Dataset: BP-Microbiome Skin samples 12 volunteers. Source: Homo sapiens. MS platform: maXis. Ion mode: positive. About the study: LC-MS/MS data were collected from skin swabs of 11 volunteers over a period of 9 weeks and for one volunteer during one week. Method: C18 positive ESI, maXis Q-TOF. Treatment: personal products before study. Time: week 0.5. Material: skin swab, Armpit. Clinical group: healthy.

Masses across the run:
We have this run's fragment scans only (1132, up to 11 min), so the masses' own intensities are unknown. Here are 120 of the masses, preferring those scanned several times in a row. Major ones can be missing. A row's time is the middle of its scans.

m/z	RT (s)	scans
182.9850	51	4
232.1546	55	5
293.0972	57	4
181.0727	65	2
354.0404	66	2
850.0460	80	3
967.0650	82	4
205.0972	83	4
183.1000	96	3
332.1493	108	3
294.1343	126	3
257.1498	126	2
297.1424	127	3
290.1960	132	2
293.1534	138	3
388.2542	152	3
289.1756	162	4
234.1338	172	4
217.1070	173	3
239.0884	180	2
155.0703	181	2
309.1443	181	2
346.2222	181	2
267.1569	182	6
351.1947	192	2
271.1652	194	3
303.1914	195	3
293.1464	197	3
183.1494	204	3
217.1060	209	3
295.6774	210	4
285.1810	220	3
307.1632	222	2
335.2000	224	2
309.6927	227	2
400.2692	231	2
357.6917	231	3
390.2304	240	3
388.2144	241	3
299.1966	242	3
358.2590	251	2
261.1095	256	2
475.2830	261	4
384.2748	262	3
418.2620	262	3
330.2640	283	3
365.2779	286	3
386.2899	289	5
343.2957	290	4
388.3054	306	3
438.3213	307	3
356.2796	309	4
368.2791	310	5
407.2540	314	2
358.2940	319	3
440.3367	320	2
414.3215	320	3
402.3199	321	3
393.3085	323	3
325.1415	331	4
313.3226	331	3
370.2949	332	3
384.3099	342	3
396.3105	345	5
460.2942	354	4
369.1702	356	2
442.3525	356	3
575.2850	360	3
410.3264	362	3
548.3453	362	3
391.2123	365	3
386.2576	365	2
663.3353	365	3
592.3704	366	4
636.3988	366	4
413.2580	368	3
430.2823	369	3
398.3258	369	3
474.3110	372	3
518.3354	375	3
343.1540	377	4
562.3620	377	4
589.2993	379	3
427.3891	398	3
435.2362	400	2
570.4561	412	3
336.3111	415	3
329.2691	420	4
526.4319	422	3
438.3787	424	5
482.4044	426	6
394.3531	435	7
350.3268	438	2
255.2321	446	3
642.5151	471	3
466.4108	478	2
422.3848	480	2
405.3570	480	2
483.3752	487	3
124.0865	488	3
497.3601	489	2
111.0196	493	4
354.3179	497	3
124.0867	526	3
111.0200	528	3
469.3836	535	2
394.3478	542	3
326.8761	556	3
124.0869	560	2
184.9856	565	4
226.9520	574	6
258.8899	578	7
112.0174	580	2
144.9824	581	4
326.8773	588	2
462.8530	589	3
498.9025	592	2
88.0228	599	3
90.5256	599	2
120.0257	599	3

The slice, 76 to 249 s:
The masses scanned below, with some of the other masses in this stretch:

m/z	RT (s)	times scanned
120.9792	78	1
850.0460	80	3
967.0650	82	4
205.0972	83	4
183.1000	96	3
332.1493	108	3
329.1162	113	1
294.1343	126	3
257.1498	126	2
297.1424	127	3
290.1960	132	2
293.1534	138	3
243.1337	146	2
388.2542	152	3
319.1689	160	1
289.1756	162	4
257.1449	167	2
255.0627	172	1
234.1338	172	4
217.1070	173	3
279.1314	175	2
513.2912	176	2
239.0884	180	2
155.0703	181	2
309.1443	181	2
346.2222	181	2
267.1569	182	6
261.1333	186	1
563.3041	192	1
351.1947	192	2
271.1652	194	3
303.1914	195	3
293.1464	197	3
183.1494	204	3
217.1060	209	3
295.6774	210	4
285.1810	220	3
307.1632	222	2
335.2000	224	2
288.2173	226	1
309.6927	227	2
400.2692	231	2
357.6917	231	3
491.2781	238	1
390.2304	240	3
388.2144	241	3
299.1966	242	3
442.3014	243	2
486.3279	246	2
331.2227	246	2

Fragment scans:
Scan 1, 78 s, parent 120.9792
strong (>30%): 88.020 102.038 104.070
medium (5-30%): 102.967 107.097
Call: Losses from the precursor: H2O to 102.967.

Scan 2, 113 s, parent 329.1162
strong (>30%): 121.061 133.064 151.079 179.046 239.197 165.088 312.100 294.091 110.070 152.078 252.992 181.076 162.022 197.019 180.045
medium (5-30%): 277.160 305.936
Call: Candidate ion formulas, none certain: C14H21N2O5S+ 0.10.

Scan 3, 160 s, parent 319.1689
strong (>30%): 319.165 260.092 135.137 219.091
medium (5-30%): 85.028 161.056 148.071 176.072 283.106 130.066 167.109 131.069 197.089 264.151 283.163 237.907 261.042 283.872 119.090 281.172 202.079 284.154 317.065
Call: Low-mass fragments fit 130.066 C9H8N+, 85.028 C4H5O2+. Possible markers: 130.066 (indole methylene).

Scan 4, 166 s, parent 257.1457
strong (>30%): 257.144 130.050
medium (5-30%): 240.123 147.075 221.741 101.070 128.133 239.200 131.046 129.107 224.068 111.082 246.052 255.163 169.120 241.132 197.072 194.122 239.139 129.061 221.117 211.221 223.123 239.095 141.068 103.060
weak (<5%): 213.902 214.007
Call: Low-mass fragments fit 147.075 C5H11N2O3+, 101.070 C4H9N2O+.

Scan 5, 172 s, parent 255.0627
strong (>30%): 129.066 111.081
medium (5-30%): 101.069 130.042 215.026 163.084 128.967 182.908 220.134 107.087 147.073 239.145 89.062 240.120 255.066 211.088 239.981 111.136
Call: Candidate ion formulas, none certain: C10H11N2O6+ 0.10. Low-mass fragments fit 101.069 C4H9N2O+.

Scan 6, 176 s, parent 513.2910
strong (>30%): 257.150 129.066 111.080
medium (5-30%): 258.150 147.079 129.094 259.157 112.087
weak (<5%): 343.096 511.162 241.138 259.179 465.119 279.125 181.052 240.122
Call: Composition C24H41N4O8+; not identified further. Confidence 0.94.
Peaks:
  111.080 C7H11O+
  112.087 C5H10N3+
  129.066 C5H9N2O2+
  240.122 C12H18NO4+
  241.138 C8H21N2O6+
  257.150 C12H21N2O4+
  258.150 C16H20NO2+

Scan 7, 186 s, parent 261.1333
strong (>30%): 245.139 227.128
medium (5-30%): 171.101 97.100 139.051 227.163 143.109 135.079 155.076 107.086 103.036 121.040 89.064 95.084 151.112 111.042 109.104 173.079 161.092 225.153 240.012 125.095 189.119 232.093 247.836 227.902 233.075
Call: Candidate ion formulas, none certain: C12H21O6+ 0.41. Low-mass fragments fit 107.086 C8H11+, 97.100 C7H13+.

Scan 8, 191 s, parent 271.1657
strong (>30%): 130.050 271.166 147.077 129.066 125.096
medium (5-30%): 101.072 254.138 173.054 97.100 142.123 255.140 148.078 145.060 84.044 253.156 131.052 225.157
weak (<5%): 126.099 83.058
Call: Composition C13H23N2O4+; not identified further. Confidence 1.00.
Peaks:
  84.044 C4H6NO+
  97.100 C7H13+
  101.072 C4H9N2O+
  125.096 C8H13O+
  129.066 C5H9N2O2+
  130.050 C5H8NO3+
  142.123 C8H16NO+
  145.060 C5H9N2O3+
  147.077 C5H11N2O3+
  173.054 C6H9N2O4+ (C7H14 lost)
  253.156 C13H21N2O3+ (H2O lost)
  254.138 C13H20NO4+ (NH3 lost)
  271.166 C13H23N2O4+ (precursor)

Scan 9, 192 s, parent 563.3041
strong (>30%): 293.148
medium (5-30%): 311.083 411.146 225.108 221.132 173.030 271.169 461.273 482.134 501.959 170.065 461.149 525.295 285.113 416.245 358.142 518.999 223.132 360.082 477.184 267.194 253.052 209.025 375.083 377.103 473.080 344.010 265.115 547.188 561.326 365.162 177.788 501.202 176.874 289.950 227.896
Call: Tentatively the lipid FA 8:1 amide of glutamine (C13H22N2O4, [2M+Na]+). Another ion of the same compound would help confirm this. Confidence 0.60.
Peaks:
  271.169 C18H23O2+
  311.083 C11H16N2NaO7+
  411.146 C15H24N4NaO8+
  416.245 C24H34NO5+
  525.295 C25H41N4O8+ (CH3Na lost)

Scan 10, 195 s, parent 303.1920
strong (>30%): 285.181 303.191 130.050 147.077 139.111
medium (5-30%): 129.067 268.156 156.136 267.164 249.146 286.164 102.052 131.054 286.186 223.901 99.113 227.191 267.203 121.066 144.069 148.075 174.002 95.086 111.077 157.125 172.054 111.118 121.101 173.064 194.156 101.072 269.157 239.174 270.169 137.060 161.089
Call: C14H27N2O5+; most likely C14H26N2O5 as [M+H]+. No structure assigned. Confidence 0.96.
Peaks:
  95.086 C7H11+
  101.072 C4H9N2O+
  111.118 C8H15+
  121.101 C9H13+
  129.067 C5H9N2O2+
  130.050 C5H8NO3+
  137.060 C8H9O2+
  139.111 C9H15O+
  147.077 C5H11N2O3+
  148.075 C9H10NO+
  239.174 C13H23N2O2+ (CH2O2 + H2O lost)
  249.146 C10H21N2O5+ (C4H6 lost)
  268.156 C14H22NO4+ (H2O + NH3 lost)
  285.181 C14H25N2O4+ (H2O lost)
  286.164 C14H24NO5+ (NH3 lost)
  303.191 C14H27N2O5+ (precursor)

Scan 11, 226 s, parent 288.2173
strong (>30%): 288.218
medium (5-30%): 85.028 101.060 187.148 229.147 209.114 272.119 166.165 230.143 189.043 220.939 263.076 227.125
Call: Ion formula probably C15H30NO4+.

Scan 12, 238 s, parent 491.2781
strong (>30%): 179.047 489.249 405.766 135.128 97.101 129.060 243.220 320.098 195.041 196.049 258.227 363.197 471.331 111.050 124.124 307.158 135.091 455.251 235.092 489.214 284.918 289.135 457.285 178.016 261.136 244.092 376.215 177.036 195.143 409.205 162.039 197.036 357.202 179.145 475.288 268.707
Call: Low-mass fragments fit 97.101 C7H13+.

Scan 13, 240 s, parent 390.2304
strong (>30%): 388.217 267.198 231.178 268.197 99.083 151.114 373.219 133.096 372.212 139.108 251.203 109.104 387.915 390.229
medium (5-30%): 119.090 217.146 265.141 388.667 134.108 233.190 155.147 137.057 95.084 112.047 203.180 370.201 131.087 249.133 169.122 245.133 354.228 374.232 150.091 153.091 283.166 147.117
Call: Ion formula probably C19H36NO5S+. This scan alone may not settle the call.

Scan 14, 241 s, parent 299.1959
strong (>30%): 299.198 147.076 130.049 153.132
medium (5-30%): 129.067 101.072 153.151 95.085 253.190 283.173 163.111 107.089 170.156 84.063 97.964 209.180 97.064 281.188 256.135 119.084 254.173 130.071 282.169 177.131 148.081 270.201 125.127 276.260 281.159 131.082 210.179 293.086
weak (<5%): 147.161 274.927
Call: C15H27N2O4+; most likely C15H26N2O4 as [M+H]+. No structure assigned. Confidence 0.86.
Peaks:
  95.085 C7H11+
  97.064 C6H9O+
  101.072 C4H9N2O+
  129.067 C5H9N2O2+
  130.049 C5H8NO3+
  131.082 C5H11N2O2+
  147.076 C5H11N2O3+
  163.111 C11H15O+
  253.190 C14H25N2O2+ (CH2O2 lost)
  254.173 C14H24NO3+ (CH3NO lost)
  281.188 C15H25N2O3+ (H2O lost)
  282.169 C15H24NO4+ (NH3 lost)
  299.198 C15H27N2O4+ (precursor)

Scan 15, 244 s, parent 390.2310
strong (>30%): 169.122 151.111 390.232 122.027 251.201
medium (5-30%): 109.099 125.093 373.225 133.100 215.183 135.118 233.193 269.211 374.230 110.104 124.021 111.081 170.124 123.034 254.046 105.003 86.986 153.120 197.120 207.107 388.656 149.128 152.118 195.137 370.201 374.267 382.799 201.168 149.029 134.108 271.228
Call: C19H36NO5S+; most likely C19H35NO5S as [M+H]+. No structure assigned. Confidence 0.75.
Peaks:
  111.081 C7H11O+
  122.027 C3H8NO2S+
  124.021 C6H6NS+
  133.100 C10H13+
  135.118 C10H15+
  151.111 C10H15O+
  169.122 C10H17O2+
  195.137 C12H19O2+
  201.168 C12H25S+
  215.183 C13H27S+
  233.193 C13H29OS+
  251.201 C16H27O2+
  269.211 C16H29O3+
  271.228 C16H31O3+
  390.232 C19H36NO5S+ (precursor)
Structure candidates for C19H35NO5S [M+H]+, most likely first:
  11% CCCCCC(CC(=O)CCCCCCCC(=O)O)SCC(N)C(=O)O (in silico)
  4% CC(C)N(C(C)C)S(=O)(=O)CC12CCC(CC13OCC(CO)O3)C2(C)C
  85% something else

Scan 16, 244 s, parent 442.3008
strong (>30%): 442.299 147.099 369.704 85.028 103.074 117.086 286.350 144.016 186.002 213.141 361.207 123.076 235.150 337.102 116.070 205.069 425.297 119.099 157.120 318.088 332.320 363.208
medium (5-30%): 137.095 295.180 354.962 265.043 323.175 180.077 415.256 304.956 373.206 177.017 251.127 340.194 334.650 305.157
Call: Ion formula probably C20H44NO9+. This spectrum alone may not be enough to confirm it. Some main peaks are unassigned, so the spectrum may be mixed.

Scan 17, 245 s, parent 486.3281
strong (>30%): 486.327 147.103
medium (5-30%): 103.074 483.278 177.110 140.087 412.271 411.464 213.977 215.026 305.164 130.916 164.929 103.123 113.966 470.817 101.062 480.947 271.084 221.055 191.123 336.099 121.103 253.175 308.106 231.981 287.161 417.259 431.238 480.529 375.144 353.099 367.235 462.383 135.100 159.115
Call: Low-mass fragments fit 135.100 C6H15O3+, 103.123 C5H15N2+.

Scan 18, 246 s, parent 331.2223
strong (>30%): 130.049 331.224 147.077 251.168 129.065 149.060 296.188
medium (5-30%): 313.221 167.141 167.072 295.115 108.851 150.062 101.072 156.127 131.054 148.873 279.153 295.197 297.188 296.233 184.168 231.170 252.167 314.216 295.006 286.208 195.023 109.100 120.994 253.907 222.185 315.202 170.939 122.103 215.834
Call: C16H31N2O5+; most likely C16H30N2O5 as [M+H]+. No structure assigned. Confidence 0.81. Likely class: Carboxylic acids and derivatives.
Peaks:
  101.072 C4H9N2O+
  109.100 C8H13+
  129.065 C5H9N2O2+
  130.049 C5H8NO3+
  147.077 C5H11N2O3+
  149.060 C9H9O2+
  167.072 C9H11O3+
  167.141 C11H19O+
  184.168 C11H22NO+
  222.185 C14H24NO+
  231.170 C11H23N2O3+
  331.224 C16H31N2O5+ (precursor)

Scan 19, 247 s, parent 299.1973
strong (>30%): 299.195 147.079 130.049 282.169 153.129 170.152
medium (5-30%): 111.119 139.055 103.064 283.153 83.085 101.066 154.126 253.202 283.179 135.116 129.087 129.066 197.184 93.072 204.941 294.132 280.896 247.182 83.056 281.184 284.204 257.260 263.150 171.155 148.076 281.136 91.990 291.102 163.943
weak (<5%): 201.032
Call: Composition C15H27N2O4+; not identified further.

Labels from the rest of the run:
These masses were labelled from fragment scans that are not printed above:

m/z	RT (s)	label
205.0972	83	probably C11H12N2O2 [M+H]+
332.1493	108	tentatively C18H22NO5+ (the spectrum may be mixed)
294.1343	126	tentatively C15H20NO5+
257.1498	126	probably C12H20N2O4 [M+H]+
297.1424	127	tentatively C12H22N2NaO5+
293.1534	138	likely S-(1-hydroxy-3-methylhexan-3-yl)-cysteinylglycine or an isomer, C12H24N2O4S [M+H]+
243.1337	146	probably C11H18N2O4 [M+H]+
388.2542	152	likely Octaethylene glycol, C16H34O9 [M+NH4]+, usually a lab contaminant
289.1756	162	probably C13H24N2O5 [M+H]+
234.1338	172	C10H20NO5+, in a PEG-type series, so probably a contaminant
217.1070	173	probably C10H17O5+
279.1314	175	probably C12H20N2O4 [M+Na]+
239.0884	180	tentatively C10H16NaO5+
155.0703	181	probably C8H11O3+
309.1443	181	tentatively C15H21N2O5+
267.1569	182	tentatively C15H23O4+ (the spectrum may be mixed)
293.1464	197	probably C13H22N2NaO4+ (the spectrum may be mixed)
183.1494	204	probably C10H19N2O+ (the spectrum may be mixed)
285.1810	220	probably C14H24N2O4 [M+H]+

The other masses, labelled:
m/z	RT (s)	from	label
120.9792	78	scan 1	unassigned
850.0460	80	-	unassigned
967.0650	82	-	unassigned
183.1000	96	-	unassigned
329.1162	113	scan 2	unassigned
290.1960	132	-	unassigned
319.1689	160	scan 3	unassigned
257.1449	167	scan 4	unassigned
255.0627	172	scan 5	unassigned
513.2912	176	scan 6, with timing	probably [2M+H]+ of the molecule that gives 279.1314 (C12H20N2O4)
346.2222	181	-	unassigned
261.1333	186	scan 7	unassigned
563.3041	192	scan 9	tentatively FA 8:1 amide of glutamine, C13H22N2O4 [2M+Na]+
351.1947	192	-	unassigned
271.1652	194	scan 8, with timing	probably [M+H]+ of the molecule that gives 563.3041 (tentatively FA 8:1 amide of glutamine)
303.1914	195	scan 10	probably C14H26N2O5 [M+H]+
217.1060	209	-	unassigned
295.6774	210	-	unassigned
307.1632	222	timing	probably [M+Na]+ of the molecule that gives 285.1810 (C14H24N2O4)
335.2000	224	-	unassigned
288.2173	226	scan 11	tentatively C15H30NO4+
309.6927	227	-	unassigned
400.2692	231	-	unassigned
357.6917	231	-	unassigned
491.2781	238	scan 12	unassigned
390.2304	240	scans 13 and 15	probably C19H35NO5S [M+H]+
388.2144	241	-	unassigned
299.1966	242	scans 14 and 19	probably C15H26N2O4 [M+H]+
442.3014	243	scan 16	tentatively C20H44NO9+ (the spectrum may be mixed), in a PEG-type series, so probably a contaminant
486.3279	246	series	probably a PEG-type polymer or detergent, one of a series 44.026 Da apart in neutral mass
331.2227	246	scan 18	probably C16H30N2O5 [M+H]+

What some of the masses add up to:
- At 175 s, 2 masses probably come from one molecule, C12H20N2O4: 279.1314 [M+Na]+ and 513.2912 [2M+H]+.
- At 192 s, 2 masses probably come from one molecule, tentatively FA 8:1 amide of glutamine (C13H22N2O4): 563.3041 [2M+Na]+ and 271.1652 [M+H]+.
- At 220 s, 2 masses probably come from one molecule, C14H24N2O4: 285.1810 [M+H]+ and 307.1632 [M+Na]+.